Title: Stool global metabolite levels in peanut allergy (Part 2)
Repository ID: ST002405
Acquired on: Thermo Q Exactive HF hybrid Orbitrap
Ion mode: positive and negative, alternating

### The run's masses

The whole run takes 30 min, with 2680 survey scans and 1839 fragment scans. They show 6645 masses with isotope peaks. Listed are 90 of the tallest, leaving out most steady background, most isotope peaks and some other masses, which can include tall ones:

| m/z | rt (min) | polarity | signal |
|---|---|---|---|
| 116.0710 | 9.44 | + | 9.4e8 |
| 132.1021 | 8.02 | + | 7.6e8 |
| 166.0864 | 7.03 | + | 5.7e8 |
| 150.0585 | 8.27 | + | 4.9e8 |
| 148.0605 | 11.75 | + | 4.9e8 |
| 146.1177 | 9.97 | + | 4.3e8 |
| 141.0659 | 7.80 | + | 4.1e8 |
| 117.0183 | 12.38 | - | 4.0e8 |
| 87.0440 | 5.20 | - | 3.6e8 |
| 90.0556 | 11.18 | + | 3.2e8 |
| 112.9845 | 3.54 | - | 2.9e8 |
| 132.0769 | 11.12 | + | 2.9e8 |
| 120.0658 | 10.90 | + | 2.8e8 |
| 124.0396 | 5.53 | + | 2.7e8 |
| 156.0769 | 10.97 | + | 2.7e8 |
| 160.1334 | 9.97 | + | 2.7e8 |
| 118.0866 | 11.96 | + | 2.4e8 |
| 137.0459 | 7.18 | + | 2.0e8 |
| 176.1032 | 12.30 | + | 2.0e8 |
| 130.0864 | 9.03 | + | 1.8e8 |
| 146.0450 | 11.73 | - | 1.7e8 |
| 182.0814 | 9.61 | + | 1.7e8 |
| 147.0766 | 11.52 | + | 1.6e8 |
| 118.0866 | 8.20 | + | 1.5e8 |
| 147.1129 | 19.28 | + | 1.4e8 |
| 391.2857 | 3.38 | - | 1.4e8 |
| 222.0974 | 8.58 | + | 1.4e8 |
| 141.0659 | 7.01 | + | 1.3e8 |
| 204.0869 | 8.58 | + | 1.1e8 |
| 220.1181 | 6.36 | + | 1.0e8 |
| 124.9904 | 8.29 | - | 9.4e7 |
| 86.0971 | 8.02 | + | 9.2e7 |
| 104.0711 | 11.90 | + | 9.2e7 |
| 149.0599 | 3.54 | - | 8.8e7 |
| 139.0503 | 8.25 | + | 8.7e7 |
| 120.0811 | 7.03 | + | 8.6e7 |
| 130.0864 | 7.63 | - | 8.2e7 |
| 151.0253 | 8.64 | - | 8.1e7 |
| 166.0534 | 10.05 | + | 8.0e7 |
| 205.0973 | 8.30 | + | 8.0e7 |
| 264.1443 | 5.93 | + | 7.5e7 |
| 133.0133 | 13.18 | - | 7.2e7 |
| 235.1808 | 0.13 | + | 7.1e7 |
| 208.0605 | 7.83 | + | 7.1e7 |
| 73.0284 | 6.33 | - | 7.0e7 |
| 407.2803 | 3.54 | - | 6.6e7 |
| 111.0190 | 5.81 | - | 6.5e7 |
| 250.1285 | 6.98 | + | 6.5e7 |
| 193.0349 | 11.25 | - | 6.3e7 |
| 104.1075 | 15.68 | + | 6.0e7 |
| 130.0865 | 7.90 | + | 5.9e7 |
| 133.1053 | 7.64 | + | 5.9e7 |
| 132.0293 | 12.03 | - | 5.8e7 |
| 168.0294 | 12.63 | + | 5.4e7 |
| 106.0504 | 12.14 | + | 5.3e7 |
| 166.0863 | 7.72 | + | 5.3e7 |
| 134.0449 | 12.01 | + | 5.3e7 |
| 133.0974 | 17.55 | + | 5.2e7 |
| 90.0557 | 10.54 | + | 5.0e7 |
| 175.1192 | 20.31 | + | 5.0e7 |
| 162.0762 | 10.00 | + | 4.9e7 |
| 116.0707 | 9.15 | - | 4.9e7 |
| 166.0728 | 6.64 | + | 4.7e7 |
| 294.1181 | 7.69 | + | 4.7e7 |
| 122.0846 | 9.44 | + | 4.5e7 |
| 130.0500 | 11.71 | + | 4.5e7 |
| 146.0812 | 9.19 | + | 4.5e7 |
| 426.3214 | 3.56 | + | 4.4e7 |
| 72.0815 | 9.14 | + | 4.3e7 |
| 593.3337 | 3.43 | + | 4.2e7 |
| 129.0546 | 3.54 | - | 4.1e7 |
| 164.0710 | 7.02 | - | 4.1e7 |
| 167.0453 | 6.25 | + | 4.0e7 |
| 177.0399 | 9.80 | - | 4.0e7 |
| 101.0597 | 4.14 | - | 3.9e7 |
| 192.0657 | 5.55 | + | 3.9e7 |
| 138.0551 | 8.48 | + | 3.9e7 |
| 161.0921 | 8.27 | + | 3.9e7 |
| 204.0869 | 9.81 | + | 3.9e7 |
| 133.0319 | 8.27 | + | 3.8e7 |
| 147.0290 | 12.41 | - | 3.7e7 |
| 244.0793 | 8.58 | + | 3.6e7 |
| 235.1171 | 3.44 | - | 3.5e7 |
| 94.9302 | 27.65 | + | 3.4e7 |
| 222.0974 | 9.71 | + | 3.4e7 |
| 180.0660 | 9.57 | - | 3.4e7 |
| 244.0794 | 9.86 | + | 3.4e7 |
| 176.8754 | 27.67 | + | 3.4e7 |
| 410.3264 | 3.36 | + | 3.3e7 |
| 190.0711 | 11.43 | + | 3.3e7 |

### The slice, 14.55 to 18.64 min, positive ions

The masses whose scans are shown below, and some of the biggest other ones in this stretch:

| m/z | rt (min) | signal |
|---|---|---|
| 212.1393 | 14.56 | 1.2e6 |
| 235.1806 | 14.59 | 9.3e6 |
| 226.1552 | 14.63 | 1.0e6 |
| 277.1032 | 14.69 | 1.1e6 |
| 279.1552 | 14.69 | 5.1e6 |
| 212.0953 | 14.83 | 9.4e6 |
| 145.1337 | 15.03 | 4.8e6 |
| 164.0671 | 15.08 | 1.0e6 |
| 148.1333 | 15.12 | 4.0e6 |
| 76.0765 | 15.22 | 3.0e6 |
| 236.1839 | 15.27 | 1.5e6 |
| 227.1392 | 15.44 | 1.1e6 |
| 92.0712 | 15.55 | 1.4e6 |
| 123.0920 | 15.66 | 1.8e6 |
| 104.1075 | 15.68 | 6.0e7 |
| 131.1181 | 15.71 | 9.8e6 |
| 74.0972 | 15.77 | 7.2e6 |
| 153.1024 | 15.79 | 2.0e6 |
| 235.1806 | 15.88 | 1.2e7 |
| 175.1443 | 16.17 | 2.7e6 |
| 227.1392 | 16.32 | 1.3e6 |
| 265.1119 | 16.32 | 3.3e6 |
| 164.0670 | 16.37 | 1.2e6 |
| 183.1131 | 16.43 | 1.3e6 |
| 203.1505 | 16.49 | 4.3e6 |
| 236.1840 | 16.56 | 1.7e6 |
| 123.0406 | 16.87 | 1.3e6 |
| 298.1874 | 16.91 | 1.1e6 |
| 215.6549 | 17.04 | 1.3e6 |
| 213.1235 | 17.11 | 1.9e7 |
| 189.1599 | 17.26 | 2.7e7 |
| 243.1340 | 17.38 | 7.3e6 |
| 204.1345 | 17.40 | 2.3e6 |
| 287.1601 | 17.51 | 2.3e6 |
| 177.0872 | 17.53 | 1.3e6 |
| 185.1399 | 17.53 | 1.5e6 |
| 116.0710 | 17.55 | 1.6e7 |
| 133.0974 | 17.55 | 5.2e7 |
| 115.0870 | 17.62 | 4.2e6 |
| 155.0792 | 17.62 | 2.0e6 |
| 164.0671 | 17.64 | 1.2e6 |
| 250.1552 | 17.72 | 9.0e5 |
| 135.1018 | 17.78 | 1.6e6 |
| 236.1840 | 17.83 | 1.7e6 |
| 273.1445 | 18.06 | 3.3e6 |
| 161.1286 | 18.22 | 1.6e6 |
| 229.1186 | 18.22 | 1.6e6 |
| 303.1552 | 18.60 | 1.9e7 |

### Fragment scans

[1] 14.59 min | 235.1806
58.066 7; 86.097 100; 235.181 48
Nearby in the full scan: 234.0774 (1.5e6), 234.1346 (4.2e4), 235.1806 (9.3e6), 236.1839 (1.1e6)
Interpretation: Likely formula C14H22N2O ([M+H]+, ion C14H23N2O+).
Peak formulas, by exact mass: 235.181: C14H23N2O+ (precursor); 86.097: C5H12N+; 58.066: C3H8N+

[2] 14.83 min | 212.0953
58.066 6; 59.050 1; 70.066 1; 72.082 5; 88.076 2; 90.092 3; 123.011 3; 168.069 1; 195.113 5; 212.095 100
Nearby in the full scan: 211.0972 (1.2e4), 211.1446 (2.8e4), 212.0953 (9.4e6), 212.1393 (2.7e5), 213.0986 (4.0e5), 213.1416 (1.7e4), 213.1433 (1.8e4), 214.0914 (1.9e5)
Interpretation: Likely formula C7H17NO4S ([M+H]+, ion C7H18NO4S+).
Candidates for C7H17NO4S [M+H]+, with the chance of each: C[N+](C)(CCO)CCCS(=O)(=O)[O-] 0.26; other 0.74
Peak formulas, by exact mass: 212.095: C7H18NO4S+ (precursor); 168.069: C5H14NO3S+ loss of C2H4O; 123.011: C3H7O3S+ loss of C4H11NO; 90.092: C4H12NO+; 88.076: C4H10NO+; 72.082: C4H10N+; 70.066: C4H8N+; 59.050: C3H7O+; 58.066: C3H8N+

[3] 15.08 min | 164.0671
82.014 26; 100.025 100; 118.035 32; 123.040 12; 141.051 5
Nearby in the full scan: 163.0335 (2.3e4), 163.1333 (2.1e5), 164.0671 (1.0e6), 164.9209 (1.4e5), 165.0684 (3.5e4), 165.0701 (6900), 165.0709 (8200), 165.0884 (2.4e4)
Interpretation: Likely magnesium adduct ion: MgC6H10N3O+.

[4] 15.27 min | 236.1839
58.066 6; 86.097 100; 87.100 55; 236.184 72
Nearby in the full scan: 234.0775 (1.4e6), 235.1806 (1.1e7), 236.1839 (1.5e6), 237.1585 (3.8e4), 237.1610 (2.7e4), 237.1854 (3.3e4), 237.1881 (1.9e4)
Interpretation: Likely formula C14H22N2O ([M+H]+, ion C14H23N2O+). What was isolated is the M+1 isotope of that ion.

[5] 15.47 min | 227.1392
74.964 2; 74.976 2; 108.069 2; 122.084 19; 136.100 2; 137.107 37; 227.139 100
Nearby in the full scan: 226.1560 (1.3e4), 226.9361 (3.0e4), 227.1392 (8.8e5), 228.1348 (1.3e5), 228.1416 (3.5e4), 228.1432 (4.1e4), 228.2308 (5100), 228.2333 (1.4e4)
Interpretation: Tentative composition C11H19N2O3+.
Peak formulas, by exact mass: 227.139: C11H19N2O3+ (precursor); 137.107: C8H13N2+ loss of C3H6O3; 122.084: C7H10N2+•

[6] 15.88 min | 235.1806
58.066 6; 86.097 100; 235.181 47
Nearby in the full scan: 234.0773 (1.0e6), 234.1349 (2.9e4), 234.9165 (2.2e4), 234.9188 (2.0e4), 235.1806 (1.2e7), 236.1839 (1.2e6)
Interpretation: Likely formula C14H22N2O ([M+H]+, ion C14H23N2O+).
Peak formulas, by exact mass: 235.181: C14H23N2O+ (precursor); 86.097: C5H12N+; 58.066: C3H8N+

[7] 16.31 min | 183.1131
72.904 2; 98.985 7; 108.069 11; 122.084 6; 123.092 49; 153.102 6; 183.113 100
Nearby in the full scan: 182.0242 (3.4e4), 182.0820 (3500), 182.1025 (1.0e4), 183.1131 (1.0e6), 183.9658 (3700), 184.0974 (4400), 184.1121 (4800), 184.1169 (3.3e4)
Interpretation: Tentative composition C9H15N2O2+.
Peak formulas, by exact mass: 183.113: C9H15N2O2+ (precursor); 153.102: C8H13N2O+ loss of CH2O; 123.092: C7H11N2+ loss of C2H4O2; 122.084: C7H10N2+•; 108.069: C6H8N2+•

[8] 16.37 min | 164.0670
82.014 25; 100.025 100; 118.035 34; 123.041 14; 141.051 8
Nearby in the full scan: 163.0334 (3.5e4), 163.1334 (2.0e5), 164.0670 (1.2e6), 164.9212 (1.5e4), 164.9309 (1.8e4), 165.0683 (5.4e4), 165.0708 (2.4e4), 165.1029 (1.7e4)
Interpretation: Likely magnesium adduct ion: MgC6H10N3O+.

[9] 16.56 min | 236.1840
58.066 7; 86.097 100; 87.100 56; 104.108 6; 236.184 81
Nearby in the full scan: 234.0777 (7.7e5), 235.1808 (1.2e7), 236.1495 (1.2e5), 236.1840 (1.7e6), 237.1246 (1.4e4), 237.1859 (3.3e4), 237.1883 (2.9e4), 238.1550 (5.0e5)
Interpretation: Likely formula C14H22N2O ([M+H]+, ion C14H23N2O+). What was isolated is the M+1 isotope of that ion.

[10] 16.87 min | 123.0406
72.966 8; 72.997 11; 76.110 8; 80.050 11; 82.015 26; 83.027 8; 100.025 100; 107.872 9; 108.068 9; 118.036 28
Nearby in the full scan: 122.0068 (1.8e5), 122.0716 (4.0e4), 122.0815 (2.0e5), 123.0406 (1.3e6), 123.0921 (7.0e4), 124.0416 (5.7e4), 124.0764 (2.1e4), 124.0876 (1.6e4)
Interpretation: Likely magnesium adduct ion: MgC4H7N2O+.

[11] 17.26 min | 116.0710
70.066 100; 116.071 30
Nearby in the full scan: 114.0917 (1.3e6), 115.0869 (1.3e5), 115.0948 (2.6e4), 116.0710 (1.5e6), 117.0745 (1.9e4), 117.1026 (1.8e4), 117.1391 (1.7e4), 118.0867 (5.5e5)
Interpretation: Likely formula C5H9NO2 ([M+H]+, ion C5H10NO2+). Class: Carboxylic acids and derivatives.
Candidates for C5H9NO2 [M+H]+, with the chance of each: Proline, O=C(O)C1CCCN1 0.33; Allylglycine, C=CCC(N)C(=O)O 0.03; other 0.64
Peak formulas, by exact mass: 116.071: C5H10NO2+ (precursor); 70.066: C4H8N+ loss of CH2O2

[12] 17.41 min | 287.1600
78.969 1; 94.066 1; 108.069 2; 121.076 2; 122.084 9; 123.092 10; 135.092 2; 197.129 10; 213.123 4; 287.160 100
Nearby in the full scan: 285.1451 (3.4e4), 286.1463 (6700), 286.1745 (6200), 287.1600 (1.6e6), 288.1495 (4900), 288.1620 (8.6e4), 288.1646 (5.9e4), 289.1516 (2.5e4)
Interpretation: Formula candidates: C13H23N2O5+, score 0.64. If right, neutral C13H22N2O5, [M+H]+. If C13H23N2O5+: peaks explained: 213.123 C10H17N2O3+, 197.129 C10H17N2O2+, 135.092 C8H11N2+, 123.092 C7H11N2+, 121.076 C7H9N2+, 94.066 C6H8N+.

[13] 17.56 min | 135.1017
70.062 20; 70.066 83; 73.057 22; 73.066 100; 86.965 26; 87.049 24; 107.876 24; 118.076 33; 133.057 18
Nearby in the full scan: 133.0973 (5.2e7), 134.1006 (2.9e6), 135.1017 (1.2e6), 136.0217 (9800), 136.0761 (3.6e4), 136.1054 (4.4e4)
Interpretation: Precursor loses NH3 to 118.076. Fragments with one fitting formula: 73.066 C4H9O+, 70.066 C4H8N+. Possible markers: 70.066 (proline immonium).

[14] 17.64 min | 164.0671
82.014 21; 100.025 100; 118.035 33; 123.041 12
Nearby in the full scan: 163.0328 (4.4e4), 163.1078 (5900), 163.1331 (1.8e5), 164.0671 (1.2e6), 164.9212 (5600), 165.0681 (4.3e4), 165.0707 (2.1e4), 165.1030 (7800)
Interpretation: Likely magnesium adduct ion: MgC6H10N3O+.

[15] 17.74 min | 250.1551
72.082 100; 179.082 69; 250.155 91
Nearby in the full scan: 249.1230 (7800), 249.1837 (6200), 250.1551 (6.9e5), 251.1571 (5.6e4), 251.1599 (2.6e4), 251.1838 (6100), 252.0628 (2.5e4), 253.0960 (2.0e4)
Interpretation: Tentative composition C13H20N3O2+.
Peak formulas, by exact mass: 250.155: C13H20N3O2+ (precursor); 179.082: C9H11N2O2+ loss of C4H9N; 72.082: C4H10N+

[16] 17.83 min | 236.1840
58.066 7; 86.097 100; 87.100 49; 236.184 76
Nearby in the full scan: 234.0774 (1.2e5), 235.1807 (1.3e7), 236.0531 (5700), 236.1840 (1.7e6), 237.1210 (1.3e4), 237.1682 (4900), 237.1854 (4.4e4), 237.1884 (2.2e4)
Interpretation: Likely formula C14H22N2O ([M+H]+, ion C14H23N2O+). What was isolated is the M+1 isotope of that ion.

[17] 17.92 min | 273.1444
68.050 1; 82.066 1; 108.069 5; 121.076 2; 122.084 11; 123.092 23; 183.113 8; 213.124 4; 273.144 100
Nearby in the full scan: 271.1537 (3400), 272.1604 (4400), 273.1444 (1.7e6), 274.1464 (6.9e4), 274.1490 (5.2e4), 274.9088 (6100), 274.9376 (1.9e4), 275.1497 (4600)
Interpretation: Tentative composition C12H21N2O5+.
Peak formulas, by exact mass: 273.144: C12H21N2O5+ (precursor); 213.124: C10H17N2O3+ loss of C2H4O2; 183.113: C9H15N2O2+ loss of C3H6O3; 123.092: C7H11N2+; 122.084: C7H10N2+•; 121.076: C7H9N2+; 108.069: C6H8N2+•; 82.066: C5H8N+; 68.050: C4H6N+

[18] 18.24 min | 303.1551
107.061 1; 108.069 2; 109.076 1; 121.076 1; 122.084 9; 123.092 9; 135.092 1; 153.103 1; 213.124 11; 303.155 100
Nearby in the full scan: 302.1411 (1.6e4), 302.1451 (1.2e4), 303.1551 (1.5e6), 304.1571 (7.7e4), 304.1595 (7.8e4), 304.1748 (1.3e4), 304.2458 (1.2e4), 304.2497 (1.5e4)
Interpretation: Tentative composition C13H23N2O6+.
Candidates for C13H22N2O6 [M+H]+, with the chance of each: CC(c1cnc(CC(O)C(O)CO)cn1)C(O)C(O)CO 0.21; CC(C(O)CO)C(O)c1cnc(CC(O)C(O)CO)cn1 0.07; CC(Cc1cnc(C(O)C(O)C(O)CO)cn1)C(O)CO 0.06; other 0.66
Peak formulas, by exact mass: 303.155: C13H23N2O6+ (precursor); 213.124: C10H17N2O3+ loss of C3H6O3; 153.103: C8H13N2O+; 135.092: C8H11N2+; 123.092: C7H11N2+; 122.084: C7H10N2+•; 121.076: C7H9N2+; 109.076: C6H9N2+; 108.069: C6H8N2+•; 107.061: C6H7N2+

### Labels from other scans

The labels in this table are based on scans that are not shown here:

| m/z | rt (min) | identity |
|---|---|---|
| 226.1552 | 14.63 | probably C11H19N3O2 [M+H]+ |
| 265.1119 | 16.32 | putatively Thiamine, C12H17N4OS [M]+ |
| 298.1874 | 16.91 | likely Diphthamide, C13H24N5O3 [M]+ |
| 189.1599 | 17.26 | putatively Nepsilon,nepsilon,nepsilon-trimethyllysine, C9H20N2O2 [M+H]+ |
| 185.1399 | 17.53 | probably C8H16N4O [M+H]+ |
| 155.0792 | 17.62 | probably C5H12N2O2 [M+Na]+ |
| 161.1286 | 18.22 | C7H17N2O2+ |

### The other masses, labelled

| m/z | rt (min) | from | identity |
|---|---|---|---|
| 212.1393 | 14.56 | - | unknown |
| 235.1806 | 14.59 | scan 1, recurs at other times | probably C14H22N2O [M+H]+ (perhaps background, or a peak's tail) |
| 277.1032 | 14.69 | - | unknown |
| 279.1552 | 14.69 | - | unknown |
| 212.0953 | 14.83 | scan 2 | probably C7H17NO4S [M+H]+ |
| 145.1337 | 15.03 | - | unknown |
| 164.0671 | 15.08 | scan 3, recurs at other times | probably a magnesium adduct ion (perhaps background, or a peak's tail) |
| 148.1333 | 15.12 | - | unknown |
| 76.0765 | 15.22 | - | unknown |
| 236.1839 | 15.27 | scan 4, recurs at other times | perhaps an isotope peak of C14H23N2O+ (perhaps background, or a peak's tail) |
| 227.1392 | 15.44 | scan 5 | tentatively C11H19N2O3+ |
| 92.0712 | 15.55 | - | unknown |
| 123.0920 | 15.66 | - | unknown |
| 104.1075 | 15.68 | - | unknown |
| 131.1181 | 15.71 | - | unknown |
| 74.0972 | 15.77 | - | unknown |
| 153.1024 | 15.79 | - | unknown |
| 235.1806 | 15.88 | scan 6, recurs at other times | probably C14H22N2O [M+H]+ (perhaps background, or a peak's tail) |
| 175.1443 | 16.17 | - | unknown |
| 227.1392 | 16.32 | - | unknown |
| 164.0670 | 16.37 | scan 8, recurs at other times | probably a magnesium adduct ion (perhaps background, or a peak's tail) |
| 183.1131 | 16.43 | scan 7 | tentatively C9H15N2O2+ |
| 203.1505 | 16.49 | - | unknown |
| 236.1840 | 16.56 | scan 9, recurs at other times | perhaps an isotope peak of C14H23N2O+ (perhaps background, or a peak's tail) |
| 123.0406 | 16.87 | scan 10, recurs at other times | probably a magnesium adduct ion (perhaps background, or a peak's tail) |
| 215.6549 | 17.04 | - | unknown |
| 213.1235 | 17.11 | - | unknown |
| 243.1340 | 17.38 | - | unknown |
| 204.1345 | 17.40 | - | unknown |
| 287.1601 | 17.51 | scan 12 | unknown |
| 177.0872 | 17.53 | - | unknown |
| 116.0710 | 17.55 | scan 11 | probably C5H9NO2 [M+H]+ |
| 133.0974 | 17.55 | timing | probably [M+NH4]+ of the molecule that gives 116.0710 (C5H9NO2) |
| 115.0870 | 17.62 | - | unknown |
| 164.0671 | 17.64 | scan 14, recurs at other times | probably a magnesium adduct ion (perhaps background, or a peak's tail) |
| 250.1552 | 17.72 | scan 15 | tentatively C13H20N3O2+ |
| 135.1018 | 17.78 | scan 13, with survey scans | probably an isotope peak of 133.0974 |
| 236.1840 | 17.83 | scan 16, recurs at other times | perhaps an isotope peak of C14H23N2O+ (perhaps background, or a peak's tail) |
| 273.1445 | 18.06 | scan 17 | tentatively C12H21N2O5+ |
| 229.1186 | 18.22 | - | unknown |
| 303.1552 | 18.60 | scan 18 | tentatively C13H23N2O6+ |

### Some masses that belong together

- At 17.55 min, 2 masses probably come from one molecule, C5H9NO2: 116.0710 [M+H]+ and 133.0974 [M+NH4]+.